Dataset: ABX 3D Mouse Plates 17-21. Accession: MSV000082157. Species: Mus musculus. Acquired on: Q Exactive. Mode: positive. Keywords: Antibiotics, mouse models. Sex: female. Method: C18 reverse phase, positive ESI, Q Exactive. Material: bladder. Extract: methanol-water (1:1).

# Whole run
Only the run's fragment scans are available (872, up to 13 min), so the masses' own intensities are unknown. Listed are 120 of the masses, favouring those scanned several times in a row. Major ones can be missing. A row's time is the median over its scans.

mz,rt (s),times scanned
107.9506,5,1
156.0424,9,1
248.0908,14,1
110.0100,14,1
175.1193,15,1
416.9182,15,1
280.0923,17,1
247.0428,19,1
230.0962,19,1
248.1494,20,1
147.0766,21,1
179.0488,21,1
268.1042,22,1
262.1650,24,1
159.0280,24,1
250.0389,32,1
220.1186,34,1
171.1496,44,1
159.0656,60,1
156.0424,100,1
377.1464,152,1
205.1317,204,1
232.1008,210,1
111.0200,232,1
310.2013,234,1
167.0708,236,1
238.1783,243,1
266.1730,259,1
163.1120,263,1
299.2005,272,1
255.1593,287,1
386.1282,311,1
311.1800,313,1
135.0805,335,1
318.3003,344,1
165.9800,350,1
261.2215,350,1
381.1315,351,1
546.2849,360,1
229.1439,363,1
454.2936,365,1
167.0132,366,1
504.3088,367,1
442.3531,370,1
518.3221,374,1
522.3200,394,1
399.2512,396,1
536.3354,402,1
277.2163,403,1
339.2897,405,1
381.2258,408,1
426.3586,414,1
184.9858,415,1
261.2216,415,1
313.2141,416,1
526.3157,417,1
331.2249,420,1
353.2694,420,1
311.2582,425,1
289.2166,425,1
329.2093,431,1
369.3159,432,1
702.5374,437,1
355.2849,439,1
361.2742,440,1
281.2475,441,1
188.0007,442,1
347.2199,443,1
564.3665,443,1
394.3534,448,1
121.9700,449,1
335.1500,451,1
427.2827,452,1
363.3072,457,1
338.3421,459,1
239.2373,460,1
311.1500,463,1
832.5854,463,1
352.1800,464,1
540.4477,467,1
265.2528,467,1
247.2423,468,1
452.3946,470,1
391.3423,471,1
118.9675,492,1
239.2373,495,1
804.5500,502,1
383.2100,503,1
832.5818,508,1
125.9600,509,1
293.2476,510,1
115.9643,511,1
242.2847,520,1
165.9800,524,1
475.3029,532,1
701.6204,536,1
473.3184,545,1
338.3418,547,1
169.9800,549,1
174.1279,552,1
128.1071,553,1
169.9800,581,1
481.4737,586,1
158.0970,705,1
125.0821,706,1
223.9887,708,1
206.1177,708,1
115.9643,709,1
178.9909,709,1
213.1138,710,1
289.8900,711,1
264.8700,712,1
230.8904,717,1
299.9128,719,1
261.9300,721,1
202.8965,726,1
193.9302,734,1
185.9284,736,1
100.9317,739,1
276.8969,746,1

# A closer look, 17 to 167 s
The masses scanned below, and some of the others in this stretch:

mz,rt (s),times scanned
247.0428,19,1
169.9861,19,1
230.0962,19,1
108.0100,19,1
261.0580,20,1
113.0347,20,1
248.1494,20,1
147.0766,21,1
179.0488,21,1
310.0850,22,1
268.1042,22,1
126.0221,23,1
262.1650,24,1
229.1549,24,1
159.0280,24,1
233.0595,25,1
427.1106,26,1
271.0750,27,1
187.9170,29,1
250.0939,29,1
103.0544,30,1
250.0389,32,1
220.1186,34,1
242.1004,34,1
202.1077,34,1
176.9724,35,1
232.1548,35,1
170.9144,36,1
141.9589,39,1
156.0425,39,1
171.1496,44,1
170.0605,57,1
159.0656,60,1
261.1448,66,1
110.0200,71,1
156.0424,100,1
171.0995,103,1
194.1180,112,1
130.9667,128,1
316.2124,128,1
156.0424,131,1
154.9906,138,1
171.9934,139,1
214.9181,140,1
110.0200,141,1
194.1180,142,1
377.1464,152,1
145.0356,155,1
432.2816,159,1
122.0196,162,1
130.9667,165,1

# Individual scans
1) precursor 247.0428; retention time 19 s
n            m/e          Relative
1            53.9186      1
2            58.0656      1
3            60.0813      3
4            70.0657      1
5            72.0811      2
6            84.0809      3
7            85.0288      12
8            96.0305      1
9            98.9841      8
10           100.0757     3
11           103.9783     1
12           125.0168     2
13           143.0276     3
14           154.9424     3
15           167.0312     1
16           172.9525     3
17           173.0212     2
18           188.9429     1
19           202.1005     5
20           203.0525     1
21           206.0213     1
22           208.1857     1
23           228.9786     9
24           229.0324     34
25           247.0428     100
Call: Likely formula C7H12O8 ([M+Na]+, ion C7H12NaO8+).
Possible structures for C7H12O8 [M+Na]+ (probability): 2,3-dihydroxy-3-(3,4,5-trihydroxyoxolan-2-yl)propanoic acid, O=C(O)C(O)C(O)C1OC(O)C(O)C1O: 0.06; O=C(O)C1OC(O)(CO)C(O)C(O)C1O: 0.04; 3,4,5,6,7-pentahydroxy-2-oxoheptanoic acid, O=C(O)C(=O)C(O)C(O)C(O)C(O)CO: 0.04; none of these: 0.86
Assigned peaks: 85.0288 C4H5O2+; 167.0312 C6H8NaO4+ loss of CH4O4; 203.0525 C6H12NaO6+ loss of CO2; 229.0324 C7H10NaO7+ loss of H2O; 247.0428 C7H12NaO8+ (precursor)

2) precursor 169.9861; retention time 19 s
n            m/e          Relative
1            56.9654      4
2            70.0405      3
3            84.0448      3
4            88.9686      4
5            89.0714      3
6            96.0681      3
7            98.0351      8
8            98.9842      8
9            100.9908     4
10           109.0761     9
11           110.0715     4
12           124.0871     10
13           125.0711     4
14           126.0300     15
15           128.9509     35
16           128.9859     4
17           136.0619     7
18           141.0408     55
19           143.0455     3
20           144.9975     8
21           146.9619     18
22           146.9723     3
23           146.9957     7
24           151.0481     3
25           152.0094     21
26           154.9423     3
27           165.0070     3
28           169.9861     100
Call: Reads as inorganic or metal-containing ion. A better scan would help confirm this.

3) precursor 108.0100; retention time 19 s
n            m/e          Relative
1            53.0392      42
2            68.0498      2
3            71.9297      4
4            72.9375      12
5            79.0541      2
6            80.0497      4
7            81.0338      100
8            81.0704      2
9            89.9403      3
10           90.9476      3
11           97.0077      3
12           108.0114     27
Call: Not annotated.

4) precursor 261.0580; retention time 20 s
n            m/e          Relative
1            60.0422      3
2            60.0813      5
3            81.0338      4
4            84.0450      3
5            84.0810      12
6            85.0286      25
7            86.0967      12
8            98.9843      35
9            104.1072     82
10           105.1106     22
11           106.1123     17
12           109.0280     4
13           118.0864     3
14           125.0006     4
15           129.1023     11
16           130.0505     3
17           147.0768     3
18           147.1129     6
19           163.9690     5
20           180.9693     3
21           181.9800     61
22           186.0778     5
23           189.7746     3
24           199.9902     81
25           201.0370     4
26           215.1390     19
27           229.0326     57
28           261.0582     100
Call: Neutral losses: CH4O to 229.0326. Fragments with one fitting formula: 85.0286 C4H5O2+, 81.0338 C5H5O+, 60.0813 C3H10N+. Possible markers: 85.0286 (the acylcarnitine marker).

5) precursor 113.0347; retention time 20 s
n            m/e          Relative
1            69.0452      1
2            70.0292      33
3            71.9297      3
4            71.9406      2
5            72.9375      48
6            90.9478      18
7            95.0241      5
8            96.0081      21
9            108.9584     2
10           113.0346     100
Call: Likely Uracil, O=c1cc[nH]c(=O)[nH]1 (C4H4N2O2, [M+H]+).

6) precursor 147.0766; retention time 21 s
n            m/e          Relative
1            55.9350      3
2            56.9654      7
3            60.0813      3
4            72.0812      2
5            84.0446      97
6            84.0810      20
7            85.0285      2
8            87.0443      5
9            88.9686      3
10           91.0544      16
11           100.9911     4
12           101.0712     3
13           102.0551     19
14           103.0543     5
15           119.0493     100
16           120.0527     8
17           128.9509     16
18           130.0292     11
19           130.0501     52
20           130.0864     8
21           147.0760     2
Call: The ion is C5H11N2O3+. Likely class: Carboxylic acids and derivatives.
Assigned peaks: 84.0446 C4H6NO+ loss of CH5NO2; 87.0443 C4H7O2+ loss of CH4N2O; 102.0551 C4H8NO2+ loss of CH3NO; 130.0501 C5H8NO3+ loss of NH3; 147.0760 C5H11N2O3+ (precursor)

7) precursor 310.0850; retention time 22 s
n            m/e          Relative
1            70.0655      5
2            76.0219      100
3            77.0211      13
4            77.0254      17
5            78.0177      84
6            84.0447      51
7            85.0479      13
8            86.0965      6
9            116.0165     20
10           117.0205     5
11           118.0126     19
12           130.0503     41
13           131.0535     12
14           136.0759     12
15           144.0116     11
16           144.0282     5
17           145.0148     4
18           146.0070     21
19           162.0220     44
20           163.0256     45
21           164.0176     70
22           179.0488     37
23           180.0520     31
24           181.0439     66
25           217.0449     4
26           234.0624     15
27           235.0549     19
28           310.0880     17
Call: Fragments with one fitting formula: 136.0759 C8H10NO+, 130.0503 C5H8NO3+, 86.0965 C5H12N+, 84.0447 C4H6NO+. Possible markers: 84.0447 (glutamate or glutamine fragment).

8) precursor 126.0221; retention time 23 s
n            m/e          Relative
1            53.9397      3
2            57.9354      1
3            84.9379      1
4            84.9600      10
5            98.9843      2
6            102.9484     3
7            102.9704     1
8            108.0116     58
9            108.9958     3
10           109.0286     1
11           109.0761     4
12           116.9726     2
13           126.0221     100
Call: Best structure, with high confidence: Taurine, NCCS(=O)(=O)O (C2H7NO3S, [M+H]+). Likely class: Organic sulfonic acids and derivatives.
Possible structures for C2H7NO3S [M+H]+ (probability): Taurine, NCCS(=O)(=O)O: 0.95; none of these: 0.05
Assigned peaks: 108.0116 C2H6NO2S+ loss of H2O; 108.9958 C2H5O3S+ loss of NH3; 126.0221 C2H8NO3S+ (precursor)

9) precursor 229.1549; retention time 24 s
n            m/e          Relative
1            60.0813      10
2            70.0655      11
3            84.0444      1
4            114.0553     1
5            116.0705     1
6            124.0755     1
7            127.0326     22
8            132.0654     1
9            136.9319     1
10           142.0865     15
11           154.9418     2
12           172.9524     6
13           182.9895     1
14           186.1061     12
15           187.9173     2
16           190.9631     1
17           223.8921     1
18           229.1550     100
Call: The ion is C11H21N2O3+. A better scan would help confirm this.

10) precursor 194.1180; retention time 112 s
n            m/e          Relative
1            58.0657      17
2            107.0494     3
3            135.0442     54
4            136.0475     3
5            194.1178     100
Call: [M]+ of C11H16NO2; best candidate, uncertain: (4-carboxyphenyl)methyl-trimethylazanium, C[N+](C)(C)Cc1ccc(C(=O)O)cc1.
Possible structures for C11H16NO2 [M]+ (probability): (4-carboxyphenyl)methyl-trimethylazanium, C[N+](C)(C)Cc1ccc(C(=O)O)cc1: 0.58; (3-carboxyphenyl)methyl-trimethylazanium, C[N+](C)(C)Cc1cccc(C(=O)O)c1: 0.06; none of these: 0.36
Assigned peaks: 58.0657 C3H8N+; 107.0494 C7H7O+ loss of C4H9NO; 135.0442 C8H7O2+ loss of C3H9N; 194.1178 C11H16NO2+ (precursor)

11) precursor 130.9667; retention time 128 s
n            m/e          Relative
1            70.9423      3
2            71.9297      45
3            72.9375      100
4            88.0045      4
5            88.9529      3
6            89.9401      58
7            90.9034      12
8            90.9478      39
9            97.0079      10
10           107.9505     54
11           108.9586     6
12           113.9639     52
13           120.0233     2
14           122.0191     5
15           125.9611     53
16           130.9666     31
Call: Reads as inorganic or metal-containing ion.

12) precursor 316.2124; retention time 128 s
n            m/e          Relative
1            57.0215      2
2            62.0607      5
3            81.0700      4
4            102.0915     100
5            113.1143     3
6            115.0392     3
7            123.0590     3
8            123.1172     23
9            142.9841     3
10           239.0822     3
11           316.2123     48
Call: Likely formula C16H29NO5 ([M+H]+, ion C16H30NO5+).
Possible structures for C16H29NO5 [M+H]+ (probability): COC(=O)CCC(=O)OCCN1C(C)(C)CC(O)CC1(C)C: 0.11; CC1(C)CC(OC(=O)CCCC(=O)O)CC(C)(C)N1CCO (in silico): 0.03; COC(=O)CCC(=O)OC1CC(C)(C)N(CCO)C(C)(C)C1 (in silico): 0.03; none of these: 0.83
Assigned peaks: 62.0607 C2H8NO+; 81.0700 C6H9+; 102.0915 C5H12NO+; 123.1172 C9H15+; 316.2123 C16H30NO5+ (precursor)

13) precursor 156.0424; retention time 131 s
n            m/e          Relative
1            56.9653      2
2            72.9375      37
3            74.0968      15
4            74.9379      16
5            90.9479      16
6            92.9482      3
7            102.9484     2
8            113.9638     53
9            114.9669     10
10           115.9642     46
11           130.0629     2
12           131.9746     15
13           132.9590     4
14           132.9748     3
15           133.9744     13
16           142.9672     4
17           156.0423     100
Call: Reads as inorganic or metal-containing ion.

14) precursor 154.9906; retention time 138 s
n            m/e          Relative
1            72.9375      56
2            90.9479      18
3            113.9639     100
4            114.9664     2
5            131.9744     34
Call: Reads as inorganic or metal-containing ion.

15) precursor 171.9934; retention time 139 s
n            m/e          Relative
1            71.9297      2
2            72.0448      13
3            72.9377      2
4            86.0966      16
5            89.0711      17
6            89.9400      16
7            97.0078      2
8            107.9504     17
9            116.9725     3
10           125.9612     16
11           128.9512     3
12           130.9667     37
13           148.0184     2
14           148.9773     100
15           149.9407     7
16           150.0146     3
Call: Reads as inorganic or metal-containing ion.

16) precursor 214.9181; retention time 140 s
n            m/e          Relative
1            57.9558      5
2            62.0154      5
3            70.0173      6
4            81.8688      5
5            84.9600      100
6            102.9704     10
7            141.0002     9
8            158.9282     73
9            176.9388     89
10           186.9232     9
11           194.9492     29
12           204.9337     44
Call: Reads as inorganic or metal-containing ion.

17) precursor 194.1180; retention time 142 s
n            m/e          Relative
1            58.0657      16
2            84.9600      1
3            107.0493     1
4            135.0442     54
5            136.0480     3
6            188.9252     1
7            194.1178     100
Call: [M]+ of C11H16NO2; best candidate, uncertain: (4-carboxyphenyl)methyl-trimethylazanium, C[N+](C)(C)Cc1ccc(C(=O)O)cc1.
Possible structures for C11H16NO2 [M]+ (probability): (4-carboxyphenyl)methyl-trimethylazanium, C[N+](C)(C)Cc1ccc(C(=O)O)cc1: 0.58; (3-carboxyphenyl)methyl-trimethylazanium, C[N+](C)(C)Cc1cccc(C(=O)O)c1: 0.06; none of these: 0.36
Assigned peaks: 58.0657 C3H8N+; 135.0442 C8H7O2+ loss of C3H9N; 194.1178 C11H16NO2+ (precursor)

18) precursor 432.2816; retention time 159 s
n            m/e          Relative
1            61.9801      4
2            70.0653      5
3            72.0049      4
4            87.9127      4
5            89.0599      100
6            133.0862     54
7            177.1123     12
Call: Likely Nonaethylene glycol, OCCOCCOCCOCCOCCOCCOCCOCCOCCO (C18H38O10, [M+NH4]+). Likely class: Organooxygen compounds.
Possible structures for C18H38O10 [M+NH4]+ (probability): Nonaethylene glycol, OCCOCCOCCOCCOCCOCCOCCOCCOCCO: 0.86; none of these: 0.14
Assigned peaks: 89.0599 C4H9O2+ from *CCOCCO; 133.0862 C6H13O3+ from *CCOCCOCCO; 177.1123 C8H17O4+ from *CCOCCOCCOCCO

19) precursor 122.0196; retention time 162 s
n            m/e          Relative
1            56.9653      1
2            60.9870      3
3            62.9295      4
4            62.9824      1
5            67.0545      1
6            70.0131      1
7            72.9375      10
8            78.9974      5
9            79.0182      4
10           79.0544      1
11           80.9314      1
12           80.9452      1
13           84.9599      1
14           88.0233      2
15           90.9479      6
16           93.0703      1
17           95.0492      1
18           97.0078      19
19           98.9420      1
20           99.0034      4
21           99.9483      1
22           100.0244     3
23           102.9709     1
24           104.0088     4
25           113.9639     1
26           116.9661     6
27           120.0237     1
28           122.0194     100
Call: Neutral losses: H2O to 104.0088.

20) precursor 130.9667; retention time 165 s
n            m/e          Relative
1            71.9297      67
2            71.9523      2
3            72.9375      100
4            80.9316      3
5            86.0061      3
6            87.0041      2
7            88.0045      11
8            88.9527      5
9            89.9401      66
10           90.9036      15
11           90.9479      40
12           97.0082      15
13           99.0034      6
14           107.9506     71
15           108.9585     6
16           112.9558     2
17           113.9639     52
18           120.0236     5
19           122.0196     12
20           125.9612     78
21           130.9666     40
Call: Probably not a sample metabolite as such: iron adduct ion, FeC2H5NO2+.

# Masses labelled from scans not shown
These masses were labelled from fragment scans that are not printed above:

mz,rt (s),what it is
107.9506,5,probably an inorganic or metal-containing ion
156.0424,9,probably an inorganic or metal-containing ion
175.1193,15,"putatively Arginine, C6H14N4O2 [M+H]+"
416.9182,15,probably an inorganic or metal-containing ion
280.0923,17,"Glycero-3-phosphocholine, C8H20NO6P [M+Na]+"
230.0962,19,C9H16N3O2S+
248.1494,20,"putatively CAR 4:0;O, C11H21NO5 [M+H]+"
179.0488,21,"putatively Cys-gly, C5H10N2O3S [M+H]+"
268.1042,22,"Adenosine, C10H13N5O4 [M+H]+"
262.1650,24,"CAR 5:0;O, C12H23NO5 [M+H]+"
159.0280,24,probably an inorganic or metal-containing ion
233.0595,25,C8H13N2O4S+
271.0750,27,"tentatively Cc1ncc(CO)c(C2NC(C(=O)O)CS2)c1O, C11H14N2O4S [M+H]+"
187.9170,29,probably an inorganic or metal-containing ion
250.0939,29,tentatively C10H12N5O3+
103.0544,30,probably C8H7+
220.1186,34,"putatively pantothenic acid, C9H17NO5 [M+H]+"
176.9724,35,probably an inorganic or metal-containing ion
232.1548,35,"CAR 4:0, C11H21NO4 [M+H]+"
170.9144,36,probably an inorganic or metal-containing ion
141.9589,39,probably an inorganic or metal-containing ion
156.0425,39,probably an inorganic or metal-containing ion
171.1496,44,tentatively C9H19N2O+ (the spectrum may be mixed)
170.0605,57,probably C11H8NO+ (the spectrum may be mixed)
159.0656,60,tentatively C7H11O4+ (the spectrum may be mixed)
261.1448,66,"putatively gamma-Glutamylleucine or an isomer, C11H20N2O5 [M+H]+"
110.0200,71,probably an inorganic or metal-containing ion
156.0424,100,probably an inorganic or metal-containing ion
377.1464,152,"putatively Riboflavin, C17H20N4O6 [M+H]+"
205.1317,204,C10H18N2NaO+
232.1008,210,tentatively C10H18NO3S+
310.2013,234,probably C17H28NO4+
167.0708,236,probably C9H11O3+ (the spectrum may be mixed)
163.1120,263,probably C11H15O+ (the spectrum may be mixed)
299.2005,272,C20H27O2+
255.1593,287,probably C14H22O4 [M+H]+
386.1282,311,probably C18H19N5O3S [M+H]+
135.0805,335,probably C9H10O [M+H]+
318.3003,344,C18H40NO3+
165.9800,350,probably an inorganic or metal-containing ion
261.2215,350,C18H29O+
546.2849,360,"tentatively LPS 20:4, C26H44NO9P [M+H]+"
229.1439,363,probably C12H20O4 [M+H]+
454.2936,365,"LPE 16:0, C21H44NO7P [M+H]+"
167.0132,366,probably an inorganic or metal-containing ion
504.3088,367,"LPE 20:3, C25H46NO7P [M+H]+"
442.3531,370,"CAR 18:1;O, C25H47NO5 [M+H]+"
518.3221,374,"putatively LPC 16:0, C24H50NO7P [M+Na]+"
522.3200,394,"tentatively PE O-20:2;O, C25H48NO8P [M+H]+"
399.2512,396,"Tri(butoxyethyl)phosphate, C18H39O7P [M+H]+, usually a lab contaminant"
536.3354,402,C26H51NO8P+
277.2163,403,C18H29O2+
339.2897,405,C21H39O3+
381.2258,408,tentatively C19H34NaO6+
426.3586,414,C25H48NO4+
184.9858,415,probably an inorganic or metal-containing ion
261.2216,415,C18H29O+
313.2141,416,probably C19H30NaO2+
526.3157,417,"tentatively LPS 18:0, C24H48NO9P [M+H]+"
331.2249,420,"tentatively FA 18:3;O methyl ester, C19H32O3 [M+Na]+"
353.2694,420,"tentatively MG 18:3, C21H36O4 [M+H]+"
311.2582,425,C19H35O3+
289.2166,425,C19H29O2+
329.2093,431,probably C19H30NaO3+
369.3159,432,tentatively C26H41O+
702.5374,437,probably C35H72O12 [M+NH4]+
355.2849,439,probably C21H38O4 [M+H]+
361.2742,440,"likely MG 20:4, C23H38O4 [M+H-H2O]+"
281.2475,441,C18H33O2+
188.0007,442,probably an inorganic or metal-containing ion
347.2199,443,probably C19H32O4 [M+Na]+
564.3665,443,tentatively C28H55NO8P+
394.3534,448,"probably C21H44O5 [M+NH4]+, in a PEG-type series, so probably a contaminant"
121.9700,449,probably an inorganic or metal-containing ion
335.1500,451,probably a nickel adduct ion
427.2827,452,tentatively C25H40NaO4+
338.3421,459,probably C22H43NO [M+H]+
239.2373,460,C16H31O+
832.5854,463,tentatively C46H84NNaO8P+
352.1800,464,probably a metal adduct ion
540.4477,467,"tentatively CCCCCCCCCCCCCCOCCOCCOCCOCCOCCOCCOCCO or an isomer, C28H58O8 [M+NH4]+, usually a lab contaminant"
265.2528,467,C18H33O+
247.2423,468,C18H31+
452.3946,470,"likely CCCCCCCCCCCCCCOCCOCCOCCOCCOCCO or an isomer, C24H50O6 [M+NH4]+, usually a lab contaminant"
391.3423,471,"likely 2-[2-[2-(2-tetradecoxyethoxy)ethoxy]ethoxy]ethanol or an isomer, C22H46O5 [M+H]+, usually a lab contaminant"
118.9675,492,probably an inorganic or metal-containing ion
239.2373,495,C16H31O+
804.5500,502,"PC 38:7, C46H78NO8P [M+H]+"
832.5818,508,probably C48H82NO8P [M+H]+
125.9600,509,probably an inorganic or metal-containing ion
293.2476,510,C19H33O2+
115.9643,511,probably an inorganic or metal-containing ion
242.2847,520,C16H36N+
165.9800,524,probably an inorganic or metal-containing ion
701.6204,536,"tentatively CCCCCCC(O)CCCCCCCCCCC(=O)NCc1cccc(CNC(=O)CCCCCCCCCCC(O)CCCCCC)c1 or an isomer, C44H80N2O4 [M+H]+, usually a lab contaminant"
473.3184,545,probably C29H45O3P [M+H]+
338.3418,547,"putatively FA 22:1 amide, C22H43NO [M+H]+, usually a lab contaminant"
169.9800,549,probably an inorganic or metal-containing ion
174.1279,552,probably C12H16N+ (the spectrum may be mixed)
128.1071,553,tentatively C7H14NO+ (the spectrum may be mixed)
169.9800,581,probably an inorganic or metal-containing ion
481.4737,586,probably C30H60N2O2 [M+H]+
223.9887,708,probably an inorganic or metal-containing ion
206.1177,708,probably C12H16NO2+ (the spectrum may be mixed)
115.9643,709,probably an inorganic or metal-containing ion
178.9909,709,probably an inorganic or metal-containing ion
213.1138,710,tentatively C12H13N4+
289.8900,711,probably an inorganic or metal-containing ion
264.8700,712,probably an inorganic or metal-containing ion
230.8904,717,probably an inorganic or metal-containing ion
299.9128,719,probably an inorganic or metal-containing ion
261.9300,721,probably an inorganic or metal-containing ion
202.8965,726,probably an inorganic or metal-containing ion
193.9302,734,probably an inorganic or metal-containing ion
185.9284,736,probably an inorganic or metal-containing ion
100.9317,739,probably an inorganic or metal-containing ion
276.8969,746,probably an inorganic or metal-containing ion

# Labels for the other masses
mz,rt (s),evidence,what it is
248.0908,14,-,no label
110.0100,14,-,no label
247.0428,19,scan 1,probably C7H12O8 [M+Na]+
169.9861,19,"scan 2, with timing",probably [M+2Na-H]+ of the molecule that gives 126.0221 (Taurine)
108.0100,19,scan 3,no label
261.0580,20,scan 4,no label
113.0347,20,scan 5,"likely Uracil, C4H4N2O2 [M+H]+"
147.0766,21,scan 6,C5H11N2O3+
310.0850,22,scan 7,no label
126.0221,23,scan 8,"Taurine, C2H7NO3S [M+H]+"
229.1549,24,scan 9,probably C11H21N2O3+
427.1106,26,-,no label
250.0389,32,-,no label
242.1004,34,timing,probably [M+Na]+ of the molecule that gives 220.1186 (putatively pantothenic acid)
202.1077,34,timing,probably [M+H-H2O]+ of the molecule that gives 220.1186 (putatively pantothenic acid)
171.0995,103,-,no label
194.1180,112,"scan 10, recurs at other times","tentatively (4-carboxyphenyl)methyl-trimethylazanium, C11H16NO2 [M]+, usually a lab contaminant (perhaps background, or a peak's tail)"
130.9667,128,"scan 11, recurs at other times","probably an inorganic or metal-containing ion (perhaps background, or a peak's tail)"
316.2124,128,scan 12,probably C16H29NO5 [M+H]+
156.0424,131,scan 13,probably an inorganic or metal-containing ion
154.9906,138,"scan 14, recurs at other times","probably an inorganic or metal-containing ion (perhaps background, or a peak's tail)"
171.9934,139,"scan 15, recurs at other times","probably an inorganic or metal-containing ion (perhaps background, or a peak's tail)"
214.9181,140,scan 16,probably an inorganic or metal-containing ion
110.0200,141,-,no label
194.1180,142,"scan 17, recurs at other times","tentatively (4-carboxyphenyl)methyl-trimethylazanium, C11H16NO2 [M]+, usually a lab contaminant (perhaps background, or a peak's tail)"
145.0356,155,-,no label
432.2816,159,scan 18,"likely Nonaethylene glycol, C18H38O10 [M+NH4]+, usually a lab contaminant"
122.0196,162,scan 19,no label
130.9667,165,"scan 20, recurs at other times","probably an iron adduct ion (perhaps background, or a peak's tail)"
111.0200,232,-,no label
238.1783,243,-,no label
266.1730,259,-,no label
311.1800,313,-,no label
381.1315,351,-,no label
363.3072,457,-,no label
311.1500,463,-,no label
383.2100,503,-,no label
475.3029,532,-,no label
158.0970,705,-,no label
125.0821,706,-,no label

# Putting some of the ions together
- At 23 s, 2 masses probably come from one molecule, Taurine (C2H7NO3S): 126.0221 [M+H]+ and 169.9861 [M+2Na-H]+.
- At 34 s, 3 masses probably come from one molecule, putatively pantothenic acid (C9H17NO5): 220.1186 [M+H]+, 242.1004 [M+Na]+ and 202.1077 [M+H-H2O]+.